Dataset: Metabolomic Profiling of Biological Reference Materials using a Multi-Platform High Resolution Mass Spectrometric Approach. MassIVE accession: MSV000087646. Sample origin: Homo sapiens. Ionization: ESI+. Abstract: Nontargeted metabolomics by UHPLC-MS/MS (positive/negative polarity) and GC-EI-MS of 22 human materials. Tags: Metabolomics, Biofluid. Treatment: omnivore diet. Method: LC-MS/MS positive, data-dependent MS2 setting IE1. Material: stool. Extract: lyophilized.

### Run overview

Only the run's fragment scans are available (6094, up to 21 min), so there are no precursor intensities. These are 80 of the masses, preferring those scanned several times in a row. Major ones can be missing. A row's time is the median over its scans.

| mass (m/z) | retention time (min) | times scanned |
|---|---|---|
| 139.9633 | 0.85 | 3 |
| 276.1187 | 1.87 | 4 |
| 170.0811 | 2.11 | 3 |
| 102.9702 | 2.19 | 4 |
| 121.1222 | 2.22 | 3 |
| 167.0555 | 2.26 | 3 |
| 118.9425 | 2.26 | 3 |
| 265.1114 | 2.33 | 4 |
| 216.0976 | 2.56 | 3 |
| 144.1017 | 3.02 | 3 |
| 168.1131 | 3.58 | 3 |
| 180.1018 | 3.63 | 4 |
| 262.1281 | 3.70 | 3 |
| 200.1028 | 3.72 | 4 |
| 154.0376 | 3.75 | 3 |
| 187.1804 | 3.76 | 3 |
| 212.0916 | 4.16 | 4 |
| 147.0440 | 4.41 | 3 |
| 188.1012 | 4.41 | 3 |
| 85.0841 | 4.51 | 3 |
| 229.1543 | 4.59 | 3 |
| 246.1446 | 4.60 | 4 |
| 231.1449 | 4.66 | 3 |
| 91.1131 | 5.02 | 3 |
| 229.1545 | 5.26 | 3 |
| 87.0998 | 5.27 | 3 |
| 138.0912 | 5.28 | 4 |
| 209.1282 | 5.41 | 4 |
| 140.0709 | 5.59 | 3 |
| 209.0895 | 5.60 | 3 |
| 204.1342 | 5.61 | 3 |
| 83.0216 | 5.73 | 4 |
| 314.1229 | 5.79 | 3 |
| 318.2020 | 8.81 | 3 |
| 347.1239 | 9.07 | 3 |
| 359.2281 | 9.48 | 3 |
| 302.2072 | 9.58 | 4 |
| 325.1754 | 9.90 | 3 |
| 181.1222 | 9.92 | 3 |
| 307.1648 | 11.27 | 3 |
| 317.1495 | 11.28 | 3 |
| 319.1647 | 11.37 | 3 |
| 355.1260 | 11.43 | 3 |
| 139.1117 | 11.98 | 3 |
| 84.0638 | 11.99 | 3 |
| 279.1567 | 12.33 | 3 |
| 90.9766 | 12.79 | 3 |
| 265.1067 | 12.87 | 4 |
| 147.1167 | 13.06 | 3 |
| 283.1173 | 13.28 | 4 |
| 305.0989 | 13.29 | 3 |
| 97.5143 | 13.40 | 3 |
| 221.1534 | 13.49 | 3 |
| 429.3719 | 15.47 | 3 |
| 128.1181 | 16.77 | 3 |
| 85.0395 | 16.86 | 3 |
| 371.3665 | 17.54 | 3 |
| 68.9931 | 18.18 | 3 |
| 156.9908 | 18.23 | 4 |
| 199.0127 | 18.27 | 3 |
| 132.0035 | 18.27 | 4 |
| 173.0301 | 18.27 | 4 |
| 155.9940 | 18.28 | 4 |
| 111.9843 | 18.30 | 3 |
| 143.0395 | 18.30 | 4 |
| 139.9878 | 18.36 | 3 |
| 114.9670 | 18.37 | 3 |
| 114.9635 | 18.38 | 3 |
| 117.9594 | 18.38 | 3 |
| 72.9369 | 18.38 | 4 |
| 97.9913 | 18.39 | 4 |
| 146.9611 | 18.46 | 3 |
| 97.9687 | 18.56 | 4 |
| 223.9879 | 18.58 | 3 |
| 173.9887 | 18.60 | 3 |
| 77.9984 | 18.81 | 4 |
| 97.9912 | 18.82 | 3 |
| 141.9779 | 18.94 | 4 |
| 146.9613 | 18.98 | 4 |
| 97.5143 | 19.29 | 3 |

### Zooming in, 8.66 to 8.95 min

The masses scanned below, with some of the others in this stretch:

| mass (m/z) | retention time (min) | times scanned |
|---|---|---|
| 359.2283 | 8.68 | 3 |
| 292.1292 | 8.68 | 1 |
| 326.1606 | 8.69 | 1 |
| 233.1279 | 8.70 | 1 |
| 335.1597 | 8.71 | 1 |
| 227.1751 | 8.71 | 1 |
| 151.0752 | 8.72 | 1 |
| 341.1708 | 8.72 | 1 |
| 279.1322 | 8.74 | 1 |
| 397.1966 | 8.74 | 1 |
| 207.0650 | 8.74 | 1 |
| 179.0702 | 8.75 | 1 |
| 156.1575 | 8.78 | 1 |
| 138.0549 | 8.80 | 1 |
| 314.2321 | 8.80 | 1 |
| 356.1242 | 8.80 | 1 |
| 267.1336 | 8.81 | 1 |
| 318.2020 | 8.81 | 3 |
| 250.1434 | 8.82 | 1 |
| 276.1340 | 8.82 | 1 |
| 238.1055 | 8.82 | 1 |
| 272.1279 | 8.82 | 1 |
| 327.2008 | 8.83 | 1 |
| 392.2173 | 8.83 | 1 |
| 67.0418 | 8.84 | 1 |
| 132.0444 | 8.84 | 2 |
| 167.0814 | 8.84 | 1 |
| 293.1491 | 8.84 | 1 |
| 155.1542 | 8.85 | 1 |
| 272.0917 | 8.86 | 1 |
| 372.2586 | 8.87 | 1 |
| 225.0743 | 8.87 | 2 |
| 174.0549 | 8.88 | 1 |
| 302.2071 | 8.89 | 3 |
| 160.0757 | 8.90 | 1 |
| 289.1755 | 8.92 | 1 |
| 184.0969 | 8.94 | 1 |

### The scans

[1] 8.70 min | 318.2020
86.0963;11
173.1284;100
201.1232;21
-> C14H28N3O5+; most likely C14H27N3O5 as [M+H]+. No structure assigned.
Assigned peaks:
- 201.1232 C9H17N2O3+
- 173.1284 C8H17N2O2+
- 86.0963 C5H12N+
Candidates for C14H27N3O5 [M+H]+, with the chance of each:
- Ser-Ile-Val, CCC(C)C(NC(=O)C(N)CO)C(=O)NC(C(=O)O)C(C)C 35%
- Ser-Leu-Val, CC(C)CC(NC(=O)C(N)CO)C(=O)NC(C(=O)O)C(C)C 11%
- something else 54%

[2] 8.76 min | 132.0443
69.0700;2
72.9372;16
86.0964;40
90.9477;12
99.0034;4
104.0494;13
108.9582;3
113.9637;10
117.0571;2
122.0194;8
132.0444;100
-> Best ion formula, uncertain: C8H6NO+. The call may need more than this one scan.

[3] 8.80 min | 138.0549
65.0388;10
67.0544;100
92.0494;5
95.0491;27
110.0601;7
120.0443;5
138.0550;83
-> The ion is C7H8NO2+.
Assigned peaks:
- 138.0550 precursor
- 120.0443 C7H6NO+
- 110.0601 C6H8NO+
- 95.0491 C6H7O+
- 92.0494 C6H6N+
- 67.0544 C5H7+
- 65.0388 C5H5+

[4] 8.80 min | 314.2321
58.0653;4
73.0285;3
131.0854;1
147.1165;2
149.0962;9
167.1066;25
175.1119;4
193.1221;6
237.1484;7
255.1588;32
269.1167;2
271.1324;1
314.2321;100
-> C17H32NO4+; most likely C17H32NO4 as [M]+. No structure assigned.
Assigned peaks:
- 314.2321 precursor
- 255.1588 C14H23O4+
- 237.1484 C14H21O3+
- 167.1066 C10H15O2+
- 149.0962 C10H13O+
- 147.1165 C11H15+
- 131.0854 C10H11+
- 73.0285 C3H5O2+
- 58.0653 C3H8N+

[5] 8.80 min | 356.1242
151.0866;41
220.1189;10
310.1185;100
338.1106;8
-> Best ion formula, uncertain: C18H18N3O5+.
Assigned peaks:
- 310.1185 C17H16N3O3+
- 151.0866 C8H11N2O+

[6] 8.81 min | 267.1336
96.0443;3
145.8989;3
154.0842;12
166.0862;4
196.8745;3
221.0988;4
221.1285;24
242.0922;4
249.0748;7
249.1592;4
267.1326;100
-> Best ion formula, uncertain: C13H19N2O4+. This scan alone may not settle the call.

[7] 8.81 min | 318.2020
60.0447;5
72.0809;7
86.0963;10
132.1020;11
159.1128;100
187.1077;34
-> C14H28N3O5+; most likely C14H27N3O5 as [M+H]+. No structure assigned.
Assigned peaks:
- 187.1077 C8H15N2O3+
- 159.1128 C7H15N2O2+
- 132.1020 C6H14NO2+
- 86.0963 C5H12N+
- 72.0809 C4H10N+
- 60.0447 C2H6NO+
Candidates for C14H27N3O5 [M+H]+, with the chance of each:
- Ser-Val-Leu, CC(C)CC(NC(=O)C(NC(=O)C(N)CO)C(C)C)C(=O)O 15%
- Ser-Val-Ile, CCC(C)C(NC(=O)C(NC(=O)C(N)CO)C(C)C)C(=O)O 12%
- something else 73%

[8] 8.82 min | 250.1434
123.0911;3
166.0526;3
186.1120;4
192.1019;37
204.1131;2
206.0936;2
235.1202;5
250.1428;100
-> The ion is C14H20NO3+.
Assigned peaks:
- 250.1428 precursor
- 235.1202 C13H17NO3+•
- 192.1019 C11H14NO2+
- 186.1120 C9H16NO3+

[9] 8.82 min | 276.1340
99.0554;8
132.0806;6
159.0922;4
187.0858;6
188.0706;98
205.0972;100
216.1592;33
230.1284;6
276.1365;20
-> [M+H]+ of C14H17N3O3; probably Alanyl-tryptophan, CC(N)C(=O)NC(Cc1c[nH]c2ccccc12)C(=O)O or a near isomer.
Assigned peaks:
- 276.1365 precursor
- 230.1284 C13H16N3O+
- 205.0972 C11H13N2O2+
- 188.0706 C11H10NO2+
- 187.0858 C11H11N2O+
- 159.0922 C10H11N2+
- 132.0806 C9H10N+
- 99.0554 C4H7N2O+

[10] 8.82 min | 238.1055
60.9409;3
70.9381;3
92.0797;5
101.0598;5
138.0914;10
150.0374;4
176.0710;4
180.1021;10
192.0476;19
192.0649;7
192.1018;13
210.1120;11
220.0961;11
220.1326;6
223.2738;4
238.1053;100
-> The ion is C10H17NNaO4+. This ion alone may not settle the call.

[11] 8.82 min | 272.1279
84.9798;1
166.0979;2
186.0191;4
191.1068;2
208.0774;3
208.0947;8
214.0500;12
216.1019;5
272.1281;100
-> Best ion formula, uncertain: C16H18NO3+.
Assigned peaks:
- 272.1281 precursor
- 216.1019 C13H14NO2+
- 214.0500 C12H8NO3+
- 191.1068 C12H15O2+
- 166.0979 C10H14O2+•

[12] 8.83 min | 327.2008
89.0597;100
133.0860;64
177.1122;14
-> C14H30O8, seen as [M+H]+; assigned to heptaethylene glycol, OCCOCCOCCOCCOCCOCCOCCO.
Assigned peaks:
- 177.1122 C8H17O4+ (piece *CCOCCOCCOCCO)
- 133.0860 C6H13O3+ (piece *CCOCCOCCO)
- 89.0597 C4H9O2+ (piece *CCOCCO)
Candidates for C14H30O8 [M+H]+, with the chance of each:
- heptaethylene glycol, OCCOCCOCCOCCOCCOCCOCCO 97%
- something else 3%

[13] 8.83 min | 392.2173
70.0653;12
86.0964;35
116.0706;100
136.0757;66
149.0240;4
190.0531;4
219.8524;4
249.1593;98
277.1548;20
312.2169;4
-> Tentatively Tyr-Ile-Pro, CCC(C)C(NC(=O)C(N)Cc1ccc(O)cc1)C(=O)N1CCCC1C(=O)O or a related isomer (C20H29N3O5, [M+H]+).
Assigned peaks:
- 277.1548 C15H21N2O3+
- 249.1593 C14H21N2O2+
- 149.0240 C8H5O3+
- 136.0757 C8H10NO+
- 116.0706 C5H10NO2+
- 86.0964 C5H12N+
- 70.0653 C4H8N+
Candidates for C20H29N3O5 [M+H]+, with the chance of each:
- Tyr-Ile-Pro, CCC(C)C(NC(=O)C(N)Cc1ccc(O)cc1)C(=O)N1CCCC1C(=O)O 24%
- Tyr-Leu-Pro, CC(C)CC(NC(=O)C(N)Cc1ccc(O)cc1)C(=O)N1CCCC1C(=O)O 5%
- Leu-Tyr-Pro, CC(C)CC(N)C(=O)NC(Cc1ccc(O)cc1)C(=O)N1CCCC1C(=O)O 3%
- Ile-Tyr-Pro, CCC(C)C(N)C(=O)NC(Cc1ccc(O)cc1)C(=O)N1CCCC1C(=O)O 3%
- something else 65%

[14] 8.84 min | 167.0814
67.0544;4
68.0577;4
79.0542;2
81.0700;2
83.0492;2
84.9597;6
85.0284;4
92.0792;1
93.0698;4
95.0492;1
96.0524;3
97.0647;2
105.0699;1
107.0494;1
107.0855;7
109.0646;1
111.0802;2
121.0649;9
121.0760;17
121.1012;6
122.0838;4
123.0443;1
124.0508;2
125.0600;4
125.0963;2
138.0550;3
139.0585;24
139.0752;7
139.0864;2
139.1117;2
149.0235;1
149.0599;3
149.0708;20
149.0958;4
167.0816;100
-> C8H11N2O2+; most likely C8H10N2O2 as [M+H]+. No structure assigned.

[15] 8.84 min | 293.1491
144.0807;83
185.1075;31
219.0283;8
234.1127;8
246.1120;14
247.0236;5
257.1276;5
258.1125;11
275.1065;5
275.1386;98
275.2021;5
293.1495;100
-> C15H21N2O4+; most likely C15H20N2O4 as [M+H]+. No structure assigned.
Assigned peaks:
- 293.1495 precursor
- 275.1386 C15H19N2O3+
- 258.1125 C15H16NO3+
- 257.1276 C15H17N2O2+
- 246.1120 C14H16NO3+
- 234.1127 C13H16NO3+
- 185.1075 C12H13N2+
- 144.0807 C10H10N+
Candidates for C15H20N2O4 [M+H]+, with the chance of each:
- 2-[2-(1H-indol-3-yl)ethylamino]oxane-3,4,5-triol, OC1COC(NCCc2c[nH]c3ccccc23)C(O)C1O 8%
- OCC(O)C(O)C(O)C1NCCc2c1[nH]c1ccccc21 (in silico) 8%
- something else 84%

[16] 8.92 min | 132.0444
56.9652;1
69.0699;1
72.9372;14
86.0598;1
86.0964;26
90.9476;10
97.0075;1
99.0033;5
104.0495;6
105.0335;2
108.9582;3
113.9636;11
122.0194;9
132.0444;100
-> The ion is C8H6NO+. Possibly formed in the source.

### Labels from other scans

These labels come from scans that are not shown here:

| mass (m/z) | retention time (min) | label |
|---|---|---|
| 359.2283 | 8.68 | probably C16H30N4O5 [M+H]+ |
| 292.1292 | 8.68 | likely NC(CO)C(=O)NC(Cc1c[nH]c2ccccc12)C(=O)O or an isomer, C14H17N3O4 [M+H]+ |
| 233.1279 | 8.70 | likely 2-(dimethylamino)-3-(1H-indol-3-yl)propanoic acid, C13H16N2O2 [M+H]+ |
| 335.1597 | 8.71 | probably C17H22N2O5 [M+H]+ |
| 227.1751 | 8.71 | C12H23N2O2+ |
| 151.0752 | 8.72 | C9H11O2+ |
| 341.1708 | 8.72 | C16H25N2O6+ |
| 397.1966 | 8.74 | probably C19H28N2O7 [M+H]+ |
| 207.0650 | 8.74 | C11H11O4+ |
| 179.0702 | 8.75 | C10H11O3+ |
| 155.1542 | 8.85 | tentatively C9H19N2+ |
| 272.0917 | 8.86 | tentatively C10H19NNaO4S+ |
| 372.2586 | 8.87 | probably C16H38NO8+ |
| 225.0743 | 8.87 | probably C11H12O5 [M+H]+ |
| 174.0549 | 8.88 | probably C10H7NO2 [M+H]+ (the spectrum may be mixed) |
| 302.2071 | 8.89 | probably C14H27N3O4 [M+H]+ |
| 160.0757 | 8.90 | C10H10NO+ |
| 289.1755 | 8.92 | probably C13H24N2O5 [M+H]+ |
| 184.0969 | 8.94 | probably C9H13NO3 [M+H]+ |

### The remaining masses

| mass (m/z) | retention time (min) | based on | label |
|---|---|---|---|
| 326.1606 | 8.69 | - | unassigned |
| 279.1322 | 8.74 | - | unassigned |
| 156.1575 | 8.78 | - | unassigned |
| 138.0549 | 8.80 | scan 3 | C7H8NO2+ |
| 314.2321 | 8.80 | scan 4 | probably C17H32NO4 [M]+ |
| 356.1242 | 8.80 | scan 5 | tentatively C18H18N3O5+ |
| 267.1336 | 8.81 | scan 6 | tentatively C13H19N2O4+ |
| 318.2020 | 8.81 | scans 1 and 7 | probably C14H27N3O5 [M+H]+ |
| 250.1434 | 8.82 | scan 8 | C14H20NO3+ |
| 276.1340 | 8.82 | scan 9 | likely Alanyl-tryptophan or an isomer, C14H17N3O3 [M+H]+ |
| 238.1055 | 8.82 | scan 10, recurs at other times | probably C10H17NNaO4+ (perhaps background, or a peak's tail) |
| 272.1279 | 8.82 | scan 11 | tentatively C16H18NO3+ |
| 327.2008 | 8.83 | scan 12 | heptaethylene glycol, C14H30O8 [M+H]+, usually a lab contaminant |
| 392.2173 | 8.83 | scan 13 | tentatively Tyr-Ile-Pro or an isomer, C20H29N3O5 [M+H]+ |
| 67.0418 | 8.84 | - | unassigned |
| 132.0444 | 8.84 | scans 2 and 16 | tentatively C8H6NO+ |
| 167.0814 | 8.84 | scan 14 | probably C8H10N2O2 [M+H]+ |
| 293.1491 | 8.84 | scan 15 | probably C15H20N2O4 [M+H]+ |